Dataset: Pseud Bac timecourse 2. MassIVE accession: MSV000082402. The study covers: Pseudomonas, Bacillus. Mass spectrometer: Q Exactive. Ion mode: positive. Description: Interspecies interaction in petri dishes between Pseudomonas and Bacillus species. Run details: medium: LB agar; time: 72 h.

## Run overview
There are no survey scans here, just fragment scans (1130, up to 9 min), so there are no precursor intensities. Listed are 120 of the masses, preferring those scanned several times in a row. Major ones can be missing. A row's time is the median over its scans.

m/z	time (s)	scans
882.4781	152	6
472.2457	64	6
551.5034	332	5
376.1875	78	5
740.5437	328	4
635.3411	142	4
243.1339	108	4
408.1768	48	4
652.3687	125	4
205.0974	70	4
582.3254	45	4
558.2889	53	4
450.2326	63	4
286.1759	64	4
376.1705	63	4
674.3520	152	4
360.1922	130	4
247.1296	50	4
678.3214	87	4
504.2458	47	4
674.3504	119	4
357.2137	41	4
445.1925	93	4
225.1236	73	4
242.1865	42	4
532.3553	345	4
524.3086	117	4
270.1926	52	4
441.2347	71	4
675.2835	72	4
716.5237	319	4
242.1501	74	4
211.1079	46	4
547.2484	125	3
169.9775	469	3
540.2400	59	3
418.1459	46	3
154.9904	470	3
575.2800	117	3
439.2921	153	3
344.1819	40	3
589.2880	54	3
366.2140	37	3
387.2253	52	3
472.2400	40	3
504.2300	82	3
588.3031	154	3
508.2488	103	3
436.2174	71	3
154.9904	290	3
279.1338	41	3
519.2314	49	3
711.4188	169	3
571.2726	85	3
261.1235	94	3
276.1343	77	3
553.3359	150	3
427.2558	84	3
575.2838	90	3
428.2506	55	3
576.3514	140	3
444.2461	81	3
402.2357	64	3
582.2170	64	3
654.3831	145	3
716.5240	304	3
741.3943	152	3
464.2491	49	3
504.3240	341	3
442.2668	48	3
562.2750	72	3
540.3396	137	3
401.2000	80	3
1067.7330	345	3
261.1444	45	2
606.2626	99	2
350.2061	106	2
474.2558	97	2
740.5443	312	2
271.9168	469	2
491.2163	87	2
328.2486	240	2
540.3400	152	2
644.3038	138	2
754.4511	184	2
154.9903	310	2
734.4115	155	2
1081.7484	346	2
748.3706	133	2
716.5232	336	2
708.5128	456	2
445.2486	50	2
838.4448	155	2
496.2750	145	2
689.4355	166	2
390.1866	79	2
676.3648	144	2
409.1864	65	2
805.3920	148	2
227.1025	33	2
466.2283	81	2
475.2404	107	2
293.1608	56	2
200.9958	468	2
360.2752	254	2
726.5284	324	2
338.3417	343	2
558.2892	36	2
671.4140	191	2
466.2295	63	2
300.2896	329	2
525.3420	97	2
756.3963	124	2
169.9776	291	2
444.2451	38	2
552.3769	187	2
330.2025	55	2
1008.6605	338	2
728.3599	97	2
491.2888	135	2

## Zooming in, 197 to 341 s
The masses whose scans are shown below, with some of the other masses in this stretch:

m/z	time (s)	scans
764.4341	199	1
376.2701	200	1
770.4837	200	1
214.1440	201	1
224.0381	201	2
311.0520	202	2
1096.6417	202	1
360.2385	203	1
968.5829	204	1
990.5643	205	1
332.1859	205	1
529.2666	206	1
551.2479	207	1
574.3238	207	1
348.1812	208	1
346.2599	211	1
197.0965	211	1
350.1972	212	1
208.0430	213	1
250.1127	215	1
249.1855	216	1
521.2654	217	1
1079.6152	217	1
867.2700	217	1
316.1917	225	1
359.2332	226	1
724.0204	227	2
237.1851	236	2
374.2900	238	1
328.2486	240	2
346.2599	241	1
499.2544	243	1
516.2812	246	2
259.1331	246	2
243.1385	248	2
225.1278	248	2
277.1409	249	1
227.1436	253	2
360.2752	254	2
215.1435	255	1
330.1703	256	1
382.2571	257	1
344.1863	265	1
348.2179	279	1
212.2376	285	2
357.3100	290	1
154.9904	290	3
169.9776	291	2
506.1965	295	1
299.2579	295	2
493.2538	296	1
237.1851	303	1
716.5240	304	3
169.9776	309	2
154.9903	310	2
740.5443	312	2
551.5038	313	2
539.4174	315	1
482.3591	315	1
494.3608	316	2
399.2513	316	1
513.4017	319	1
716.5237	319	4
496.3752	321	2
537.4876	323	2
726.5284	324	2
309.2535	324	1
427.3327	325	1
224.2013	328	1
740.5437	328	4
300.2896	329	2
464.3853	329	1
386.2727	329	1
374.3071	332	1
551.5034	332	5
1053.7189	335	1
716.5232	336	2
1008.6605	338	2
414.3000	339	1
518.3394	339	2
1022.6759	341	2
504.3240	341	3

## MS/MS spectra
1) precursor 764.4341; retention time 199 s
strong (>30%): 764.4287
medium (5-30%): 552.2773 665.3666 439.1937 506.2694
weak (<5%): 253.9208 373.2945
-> [M+Na]+ of C38H59N7O8; a weak lead is CCC(C)C(NC(=O)C(NC(=O)C1CCCN1C(=O)C(Cc1ccccc1)NC(=O)C1CCCN1C(=O)CN)C(C)CC)C(=O)NC(C(=O)O)C(C)C or something close to it. Estimated probability 0.52.
Structure candidates for C38H59N7O8 [M+Na]+, most likely first: CCC(C)C(NC(=O)C(NC(=O)C1CCCN1C(=O)C(Cc1ccccc1)NC(=O)C1CCCN1C(=O)CN)C(C)CC)C(=O)NC(C(=O)O)C(C)C, p=0.34; CCC(C)C(NC(=O)C1CCCN1C(=O)C(Cc1ccccc1)NC(=O)C1CCCN1C(=O)CN)C(=O)NC(CC(C)C)C(=O)NC(C(=O)O)C(C)C, p=0.16; other, p=0.50

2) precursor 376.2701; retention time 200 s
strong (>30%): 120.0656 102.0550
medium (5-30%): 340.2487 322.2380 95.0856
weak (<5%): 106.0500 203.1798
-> Assigned ions: 340.2487 C19H34NO4+, 322.2380 C19H32NO3+, 120.0656 C4H10NO3+, 106.0500 C3H8NO3+, 102.0550 C4H8NO2+, 95.0856 C7H11+. C19H38NO6+; most likely C19H37NO6 as [M+H]+. No structure assigned. Estimated probability 0.96.

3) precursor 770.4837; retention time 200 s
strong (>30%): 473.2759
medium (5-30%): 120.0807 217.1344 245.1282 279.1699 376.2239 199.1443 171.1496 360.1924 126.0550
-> Fragments: 473.2759 C25H37N4O5+, 217.1344 C13H17N2O+, 120.0807 C8H10N+. C40H64N7O8+; most likely C40H63N7O8 as [M+H]+. No structure assigned. Estimated probability 0.75.
Structure candidates for C40H63N7O8 [M+H]+, most likely first: CC(C)CC(NC(=O)C(Cc1ccccc1)NC(=O)C1CCCN1C(=O)C1CCCN1C(=O)C(NC(=O)C(NC(=O)C(N)C(C)C)C(C)C)C(C)C)C(=O)O (in silico), p=0.14; other, p=0.86

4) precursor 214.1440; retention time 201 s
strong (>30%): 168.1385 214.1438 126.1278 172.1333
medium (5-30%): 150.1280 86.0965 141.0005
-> Fragments: 172.1333 C9H18NO2+, 168.1385 C10H18NO+, 150.1280 C10H16N+, 126.1278 C8H16N+, 86.0965 C5H12N+. C11H20NO3+; most likely C11H19NO3 as [M+H]+. No structure assigned. Estimated probability 0.98. Class: Carboxylic acids and derivatives.
Structure candidates for C11H19NO3 [M+H]+, most likely first: 4-methyl-2-[[(Z)-4-oxopent-2-en-2-yl]amino]pentanoic acid, CC(=O)C=C(C)NC(CC(C)C)C(=O)O, p=0.30; CCC(C)C(NC(C)=CC(C)=O)C(=O)O (in silico), p=0.03; other, p=0.67

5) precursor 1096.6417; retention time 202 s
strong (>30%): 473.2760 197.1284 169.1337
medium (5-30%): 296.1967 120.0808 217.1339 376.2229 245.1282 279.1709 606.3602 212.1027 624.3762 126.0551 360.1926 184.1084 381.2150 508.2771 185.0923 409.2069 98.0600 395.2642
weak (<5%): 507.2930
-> Ion formula probably C54H86N11O13+. Estimated probability 0.57.

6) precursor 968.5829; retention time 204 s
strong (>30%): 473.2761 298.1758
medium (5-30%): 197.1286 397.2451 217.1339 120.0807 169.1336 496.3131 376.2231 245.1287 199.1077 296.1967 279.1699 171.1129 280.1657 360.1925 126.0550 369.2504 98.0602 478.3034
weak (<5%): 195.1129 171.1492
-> Assigned ions: 298.1758 C14H24N3O4+, 217.1339 C13H17N2O+, 197.1286 C10H17N2O2+, 120.0807 C8H10N+. [M+H]+ of C49H77N9O11; a weak lead is CC(C)CC(NC(=O)C(Cc1ccccc1)NC(=O)C1CCCN1C(=O)C1CCCN1C(=O)C(NC(=O)C(NC(=O)C(NC(=O)C1CCCN1C(=O)C(N)C(C)O)C(C)C)C(C)C)C(C)C)C(=O)O or something close to it. Estimated probability 0.51. Class: Polypeptides.
Structure candidates for C49H77N9O11 [M+H]+, most likely first: CC(C)CC(NC(=O)C(Cc1ccccc1)NC(=O)C1CCCN1C(=O)C1CCCN1C(=O)C(NC(=O)C(NC(=O)C(NC(=O)C1CCCN1C(=O)C(N)C(C)O)C(C)C)C(C)C)C(C)C)C(=O)O, p=0.29; other, p=0.71

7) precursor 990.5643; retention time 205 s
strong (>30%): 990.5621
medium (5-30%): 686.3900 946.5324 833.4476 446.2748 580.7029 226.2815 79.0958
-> Comes out with scan 6, and together they fit one molecule, C49H77N9O11, as [M+H]+ there and [M+Na]+ here. [M+Na]+ of C49H77N9O11; a weak lead is CC(C)CC(NC(=O)C(Cc1ccccc1)NC(=O)C1CCCN1C(=O)C1CCCN1C(=O)C(NC(=O)C(NC(=O)C(NC(=O)C1CCCN1C(=O)C(N)C(C)O)C(C)C)C(C)C)C(C)C)C(=O)O or something close to it. This scan alone may not settle the call. Estimated probability 0.51.
Structure candidates for C49H77N9O11 [M+Na]+, most likely first: CC(C)CC(NC(=O)C(Cc1ccccc1)NC(=O)C1CCCN1C(=O)C1CCCN1C(=O)C(NC(=O)C(NC(=O)C(NC(=O)C1CCCN1C(=O)C(N)C(C)O)C(C)C)C(C)C)C(C)C)C(=O)O, p=0.15; other, p=0.85

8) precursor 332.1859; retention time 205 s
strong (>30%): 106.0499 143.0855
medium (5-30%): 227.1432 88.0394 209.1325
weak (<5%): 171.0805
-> Fragment formulas: 143.0855 C11H11+, 106.0499 C3H8NO3+. Ion formula C19H26NO4+; adduct and structure open. Estimated probability 0.99. Class: Carboxylic acids and derivatives.

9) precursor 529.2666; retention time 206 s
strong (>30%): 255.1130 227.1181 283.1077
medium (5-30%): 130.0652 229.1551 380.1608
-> C27H37N4O7+; most likely C27H36N4O7 as [M+H]+. No structure assigned. Another ion of the same compound would help confirm this. Estimated probability 0.80.

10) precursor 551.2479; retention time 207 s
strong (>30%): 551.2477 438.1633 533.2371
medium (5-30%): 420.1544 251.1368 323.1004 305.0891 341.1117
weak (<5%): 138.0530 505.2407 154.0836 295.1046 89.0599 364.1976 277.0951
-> Appears at about the same time as scan 9, and together they fit one molecule, C27H36N4O7, as [M+H]+ there and [M+Na]+ here. That would make the ion C27H36N4NaO7+.

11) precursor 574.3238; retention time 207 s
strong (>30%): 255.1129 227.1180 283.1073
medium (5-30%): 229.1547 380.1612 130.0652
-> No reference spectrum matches. No formula scored well. By mass alone: 130.0652 C9H8N+.

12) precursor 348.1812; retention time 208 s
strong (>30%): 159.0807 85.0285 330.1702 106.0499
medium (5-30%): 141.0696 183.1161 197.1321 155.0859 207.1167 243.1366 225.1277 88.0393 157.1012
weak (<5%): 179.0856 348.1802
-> Peaks explained: 330.1702 C19H24NO4+, 159.0807 C11H11O+, 106.0499 C3H8NO3+, 85.0285 C4H5O2+. C19H26NO5+; most likely C19H25NO5 as [M+H]+. No structure assigned. Estimated probability 0.75.

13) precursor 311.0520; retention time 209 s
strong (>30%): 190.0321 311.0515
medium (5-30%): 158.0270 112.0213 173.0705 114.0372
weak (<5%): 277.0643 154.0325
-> Peaks explained: 190.0321 C10H8NOS+, 158.0270 C6H8NO2S+, 112.0213 C5H6NS+. Likely O=C(O)C1CSC(C2CSC(c3ccccc3O)=N2)N1 (C13H14N2O3S2, [M+H]+). Estimated probability 0.76. Class: Carboxylic acids and derivatives.
Structure candidates for C13H14N2O3S2 [M+H]+, most likely first: O=C(O)C1CSC(C2CSC(c3ccccc3O)=N2)N1, p=0.76; other, p=0.24

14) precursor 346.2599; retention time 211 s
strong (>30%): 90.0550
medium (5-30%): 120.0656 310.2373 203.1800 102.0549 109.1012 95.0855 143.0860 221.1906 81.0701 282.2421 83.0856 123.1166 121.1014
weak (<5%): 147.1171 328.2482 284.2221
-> Assigned ions: 120.0656 C4H10NO3+, 90.0550 C3H8NO2+. C18H36NO5+; most likely C18H35NO5 as [M+H]+. No structure assigned. Estimated probability 0.97. Class: Carboxylic acids and derivatives.

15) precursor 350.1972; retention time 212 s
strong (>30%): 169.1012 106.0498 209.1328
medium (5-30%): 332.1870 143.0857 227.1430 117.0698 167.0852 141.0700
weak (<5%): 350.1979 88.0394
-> Peaks explained: 209.1328 C16H17+, 169.1012 C13H13+, 106.0498 C3H8NO3+. Ion formula probably C19H28NO5+. Estimated probability 0.65.

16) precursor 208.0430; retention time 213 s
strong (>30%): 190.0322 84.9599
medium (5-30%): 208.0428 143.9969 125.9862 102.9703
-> [M+H]+ of C10H9NO2S; a weak lead is Aeruginol, OCc1csc(-c2ccccc2O)n1 or something close to it. Estimated probability 0.51. Class: Azoles.
Structure candidates for C10H9NO2S [M+H]+, most likely first: Aeruginol, OCc1csc(-c2ccccc2O)n1, p=0.25; 4-[4-(hydroxymethyl)-1,3-thiazol-2-yl]phenol, OCc1csc(-c2ccc(O)cc2)n1, p=0.10; other, p=0.65

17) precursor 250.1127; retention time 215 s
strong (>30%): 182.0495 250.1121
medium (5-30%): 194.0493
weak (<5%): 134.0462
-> Fragments: 194.0493 C7H8N5S+, 182.0495 C6H8N5S+, 134.0462 C5H4N5+. Tentatively N-(3-methylbut-2-enyl)-2-methylsulfanyl-7H-purin-6-amine, CSc1nc(NCC=C(C)C)c2[nH]cnc2n1 (C11H15N5S, [M+H]+). Estimated probability 0.61.
Structure candidates for C11H15N5S [M+H]+, most likely first: N-(3-methylbut-2-enyl)-2-methylsulfanyl-7H-purin-6-amine, CSc1nc(NCC=C(C)C)c2[nH]cnc2n1, p=0.61; other, p=0.39

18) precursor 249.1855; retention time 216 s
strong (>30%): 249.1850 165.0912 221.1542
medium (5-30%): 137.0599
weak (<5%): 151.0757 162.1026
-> Fragment formulas: 221.1542 C14H21O2+, 165.0912 C10H13O2+, 137.0599 C8H9O2+. C16H25O2+; most likely C16H24O2 as [M+H]+. No structure assigned. Estimated probability 0.70.
Structure candidates for C16H24O2 [M+H]+, most likely first: 2-hexyl-6-methoxy-4-prop-2-enylphenol, C=CCc1cc(CCCCCC)c(O)c(OC)c1, p=0.28; 3-hexyl-2-methoxy-4-prop-2-enylphenol, C=CCc1ccc(O)c(OC)c1CCCCCC, p=0.04; other, p=0.68

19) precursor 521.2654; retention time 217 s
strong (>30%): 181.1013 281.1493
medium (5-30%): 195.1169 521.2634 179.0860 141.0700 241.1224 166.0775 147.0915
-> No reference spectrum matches. Tentative formulas, best first: C30H37N2O6+ 0.55. By mass alone: 147.0915 C9H11N2+, 141.0700 C11H9+.

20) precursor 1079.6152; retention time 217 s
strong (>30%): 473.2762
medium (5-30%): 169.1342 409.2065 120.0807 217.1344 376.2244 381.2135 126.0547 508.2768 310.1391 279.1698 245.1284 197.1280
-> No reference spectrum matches. No formula scored well. By mass alone: 169.1342 C9H17N2O+, 120.0807 C8H10N+.

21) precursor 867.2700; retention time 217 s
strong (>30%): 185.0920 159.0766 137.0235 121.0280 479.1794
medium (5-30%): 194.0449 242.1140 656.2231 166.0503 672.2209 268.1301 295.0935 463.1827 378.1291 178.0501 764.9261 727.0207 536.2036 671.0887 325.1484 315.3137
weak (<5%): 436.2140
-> Assigned ions: 242.1140 C10H16N3O4+, 194.0449 C9H8NO4+, 185.0920 C8H13N2O3+, 159.0766 C6H11N2O3+, 137.0235 C7H5O3+, 121.0280 C7H5O2+. Ion formula probably C39H43N6O17+. Estimated probability 0.60.
Structure candidates for C39H42N6O17 [M+H]+, most likely first: CC1OC(=O)C(NC(=O)CNC(=O)c2cccc(O)c2O)C(C)OC(=O)C(NC(=O)CNC(=O)c2cccc(O)c2O)C(C)OC(=O)C1NC(=O)CNC(=O)c1ccccc1O (in silico), p=0.06; CC=C(NC(=O)CNC(=O)c1cccc(O)c1O)C(=O)OC(C)C(NC(=O)CNC(=O)c1cccc(O)c1O)C(=O)OC(C)C(NC(=O)CNC(=O)c1ccccc1O)C(=O)O (in silico), p=0.06; other, p=0.88

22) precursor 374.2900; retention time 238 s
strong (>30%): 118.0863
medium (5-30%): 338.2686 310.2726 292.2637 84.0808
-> Assigned ions: 338.2686 C20H36NO3+, 292.2637 C19H34NO+, 118.0863 C5H12NO2+, 84.0808 C5H10N+. C20H40NO5+; most likely C20H39NO5 as [M+H]+. No structure assigned. Estimated probability 0.88.

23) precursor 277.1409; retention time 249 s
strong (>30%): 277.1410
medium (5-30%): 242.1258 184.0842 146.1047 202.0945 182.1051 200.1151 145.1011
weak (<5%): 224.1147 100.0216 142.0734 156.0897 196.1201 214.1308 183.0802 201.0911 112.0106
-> Ion formula C14H22NaO4+; adduct and structure open. Another ion of the same compound would help confirm this.

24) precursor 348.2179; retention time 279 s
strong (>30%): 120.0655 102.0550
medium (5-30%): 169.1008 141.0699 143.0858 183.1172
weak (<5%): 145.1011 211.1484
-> C20H30NO4+; most likely C20H29NO4 as [M+H]+. No structure assigned. Estimated probability 0.71. Class: Carboxylic acids and derivatives.

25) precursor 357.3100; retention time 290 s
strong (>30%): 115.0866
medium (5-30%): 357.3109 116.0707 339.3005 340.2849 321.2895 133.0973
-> Assigned product ions: 340.2849 C20H38NO3+, 339.3005 C20H39N2O2+, 116.0707 C5H10NO2+, 115.0866 C5H11N2O+. [M+H]+ of C20H40N2O3; a weak lead is 2,5-diaminopentanoic acid pentadecanoic acid, CCCCCCCCCCCCCCC(=O)NC(CCCN)C(=O)O or something close to it. Estimated probability 0.60. Class: Carboxylic acids and derivatives.

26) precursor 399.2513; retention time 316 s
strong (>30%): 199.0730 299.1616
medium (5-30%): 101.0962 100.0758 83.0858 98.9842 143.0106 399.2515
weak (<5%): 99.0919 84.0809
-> Likely Tri(butoxyethyl)phosphate, CCCCOCCOP(=O)(OCCOCCCC)OCCOCCCC (C18H39O7P, [M+H]+). Estimated probability 0.88. Class: Organic phosphoric acids and derivatives.
Structure candidates for C18H39O7P [M+H]+, most likely first: Tri(butoxyethyl)phosphate, CCCCOCCOP(=O)(OCCOCCCC)OCCOCCCC, p=0.88; other, p=0.12

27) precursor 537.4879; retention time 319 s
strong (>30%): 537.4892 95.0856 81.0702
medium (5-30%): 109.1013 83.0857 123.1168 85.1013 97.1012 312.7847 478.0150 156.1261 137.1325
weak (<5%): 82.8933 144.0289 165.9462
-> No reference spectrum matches. Tentative formulas, best first: C34H65O4+ 0.86. Under C34H65O4+: assigned ions: 95.0856 C7H11+, 81.0702 C6H9+.

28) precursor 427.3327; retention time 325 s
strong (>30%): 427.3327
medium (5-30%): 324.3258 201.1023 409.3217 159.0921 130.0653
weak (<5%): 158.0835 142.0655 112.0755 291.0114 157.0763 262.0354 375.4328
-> Fragments: 409.3217 C27H41N2O+, 201.1023 C12H13N2O+, 159.0921 C10H11N2+, 130.0653 C9H8N+. Ion formula C27H43N2O2+; adduct and structure open. Estimated probability 0.90.
Structure candidates for C27H42N2O2 [M+H]+, most likely first: CC(C)CC=CC(C)C1CCC2C3CC(=NO)C4=CC(=NO)CCC4(C)C3CCC12C, p=0.11; other, p=0.89

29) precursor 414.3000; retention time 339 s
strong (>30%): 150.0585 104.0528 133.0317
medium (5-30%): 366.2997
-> Ion formula probably C26H40NO3+. May be an in-source fragment. Some main peaks are unassigned, so the spectrum may be mixed.

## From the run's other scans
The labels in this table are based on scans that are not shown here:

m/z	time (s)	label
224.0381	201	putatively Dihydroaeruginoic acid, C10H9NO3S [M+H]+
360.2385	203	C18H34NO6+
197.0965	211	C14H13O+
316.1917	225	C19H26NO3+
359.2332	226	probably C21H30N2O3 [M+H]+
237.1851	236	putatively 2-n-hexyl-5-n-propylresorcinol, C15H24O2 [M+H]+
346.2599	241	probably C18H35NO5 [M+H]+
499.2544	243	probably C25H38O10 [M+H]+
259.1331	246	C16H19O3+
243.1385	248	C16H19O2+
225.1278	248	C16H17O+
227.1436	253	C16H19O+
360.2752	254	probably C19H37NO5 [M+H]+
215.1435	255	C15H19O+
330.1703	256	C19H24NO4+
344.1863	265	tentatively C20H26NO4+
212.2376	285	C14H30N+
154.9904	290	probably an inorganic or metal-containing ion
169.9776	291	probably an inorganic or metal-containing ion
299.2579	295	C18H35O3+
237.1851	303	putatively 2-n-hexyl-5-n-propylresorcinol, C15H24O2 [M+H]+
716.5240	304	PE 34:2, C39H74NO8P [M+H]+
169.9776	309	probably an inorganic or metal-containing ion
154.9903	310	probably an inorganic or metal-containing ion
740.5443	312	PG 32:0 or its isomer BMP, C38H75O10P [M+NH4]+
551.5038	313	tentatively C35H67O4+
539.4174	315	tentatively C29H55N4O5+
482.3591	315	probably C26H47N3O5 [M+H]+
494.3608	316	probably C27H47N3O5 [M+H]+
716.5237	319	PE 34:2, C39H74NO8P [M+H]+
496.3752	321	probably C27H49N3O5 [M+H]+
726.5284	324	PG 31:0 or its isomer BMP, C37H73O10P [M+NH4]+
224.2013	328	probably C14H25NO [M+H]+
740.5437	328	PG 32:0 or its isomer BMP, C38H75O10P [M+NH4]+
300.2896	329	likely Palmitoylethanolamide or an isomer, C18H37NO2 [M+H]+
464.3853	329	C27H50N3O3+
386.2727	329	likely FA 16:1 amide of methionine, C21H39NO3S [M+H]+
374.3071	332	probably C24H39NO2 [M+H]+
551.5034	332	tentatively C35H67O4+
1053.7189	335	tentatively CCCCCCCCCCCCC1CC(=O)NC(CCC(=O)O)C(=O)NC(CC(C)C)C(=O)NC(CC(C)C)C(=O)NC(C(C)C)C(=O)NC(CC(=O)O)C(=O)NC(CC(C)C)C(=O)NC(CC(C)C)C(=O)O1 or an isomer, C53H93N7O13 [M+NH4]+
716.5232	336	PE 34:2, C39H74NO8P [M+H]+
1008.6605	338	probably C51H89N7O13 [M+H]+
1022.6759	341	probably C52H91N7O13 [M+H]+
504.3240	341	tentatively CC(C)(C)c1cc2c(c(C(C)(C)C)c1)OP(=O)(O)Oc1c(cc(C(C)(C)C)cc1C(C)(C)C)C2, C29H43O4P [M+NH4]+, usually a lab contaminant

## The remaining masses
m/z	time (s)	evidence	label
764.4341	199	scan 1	tentatively CCC(C)C(NC(=O)C(NC(=O)C1CCCN1C(=O)C(Cc1ccccc1)NC(=O)C1CCCN1C(=O)CN)C(C)CC)C(=O)NC(C(=O)O)C(C)C or an isomer, C38H59N7O8 [M+Na]+
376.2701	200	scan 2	probably C19H37NO6 [M+H]+
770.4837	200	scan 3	probably C40H63N7O8 [M+H]+
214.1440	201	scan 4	probably C11H19NO3 [M+H]+
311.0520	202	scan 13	likely O=C(O)C1CSC(C2CSC(c3ccccc3O)=N2)N1, C13H14N2O3S2 [M+H]+
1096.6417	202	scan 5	tentatively C54H86N11O13+
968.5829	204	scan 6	tentatively CC(C)CC(NC(=O)C(Cc1ccccc1)NC(=O)C1CCCN1C(=O)C1CCCN1C(=O)C(NC(=O)C(NC(=O)C(NC(=O)C1CCCN1C(=O)C(N)C(C)O)C(C)C)C(C)C)C(C)C)C(=O)O or an isomer, C49H77N9O11 [M+H]+
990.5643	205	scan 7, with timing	probably [M+Na]+ of the molecule that gives 968.5829 (C49H77N9O11)
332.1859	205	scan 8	C19H26NO4+
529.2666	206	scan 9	probably C27H36N4O7 [M+H]+
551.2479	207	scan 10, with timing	probably [M+Na]+ of the molecule that gives 529.2666 (C27H36N4O7)
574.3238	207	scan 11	unknown
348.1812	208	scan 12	probably C19H25NO5 [M+H]+
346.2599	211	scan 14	probably C18H35NO5 [M+H]+
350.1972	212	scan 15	tentatively C19H28NO5+
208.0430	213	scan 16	tentatively Aeruginol or an isomer, C10H9NO2S [M+H]+
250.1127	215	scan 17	tentatively N-(3-methylbut-2-enyl)-2-methylsulfanyl-7H-purin-6-amine, C11H15N5S [M+H]+
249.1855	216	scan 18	probably C16H24O2 [M+H]+
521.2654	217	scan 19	unknown
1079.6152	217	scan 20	unknown
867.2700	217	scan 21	tentatively C39H43N6O17+
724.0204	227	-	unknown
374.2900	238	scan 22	probably C20H39NO5 [M+H]+
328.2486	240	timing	probably [M+H-H2O]+ of the molecule that gives 346.2599 (C18H35NO5)
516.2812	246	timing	probably [M+NH4]+ of the molecule that gives 499.2544 (C25H38O10)
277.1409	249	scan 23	probably C14H22NaO4+
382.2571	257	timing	probably [M+Na]+ of the molecule that gives 360.2752 (C19H37NO5)
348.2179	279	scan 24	probably C20H29NO4 [M+H]+
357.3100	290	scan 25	tentatively 2,5-diaminopentanoic acid pentadecanoic acid or an isomer, C20H40N2O3 [M+H]+
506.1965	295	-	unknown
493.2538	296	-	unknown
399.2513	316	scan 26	likely Tri(butoxyethyl)phosphate, C18H39O7P [M+H]+, usually a lab contaminant
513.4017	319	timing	probably [M+NH4]+ of the molecule that gives 496.3752 (C27H49N3O5)
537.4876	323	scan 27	unknown
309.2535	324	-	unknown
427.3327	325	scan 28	C27H43N2O2+
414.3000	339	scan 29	tentatively C26H40NO3+ (the spectrum may be mixed)
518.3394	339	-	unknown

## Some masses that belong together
- At 204 s, 2 masses probably come from one molecule, tentatively CC(C)CC(NC(=O)C(Cc1ccccc1)NC(=O)C1CCCN1C(=O)C1CCCN1C(=O)C(NC(=O)C(NC(=O)C(NC(=O)C1CCCN1C(=O)C(N)C(C)O)C(C)C)C(C)C)C(C)C)C(=O)O or an isomer (C49H77N9O11): 968.5829 [M+H]+ and 990.5643 [M+Na]+.
- At 206 s, 2 masses probably come from one molecule, C27H36N4O7: 529.2666 [M+H]+ and 551.2479 [M+Na]+.
- At 241 s, 2 masses probably come from one molecule, C18H35NO5: 346.2599 [M+H]+ and 328.2486 [M+H-H2O]+.
- At 243 s, 2 masses probably come from one molecule, C25H38O10: 499.2544 [M+H]+ and 516.2812 [M+NH4]+.
- At 254 s, 2 masses probably come from one molecule, C19H37NO5: 360.2752 [M+H]+ and 382.2571 [M+Na]+.
- At 321 s, 2 masses probably come from one molecule, C27H49N3O5: 496.3752 [M+H]+ and 513.4017 [M+NH4]+.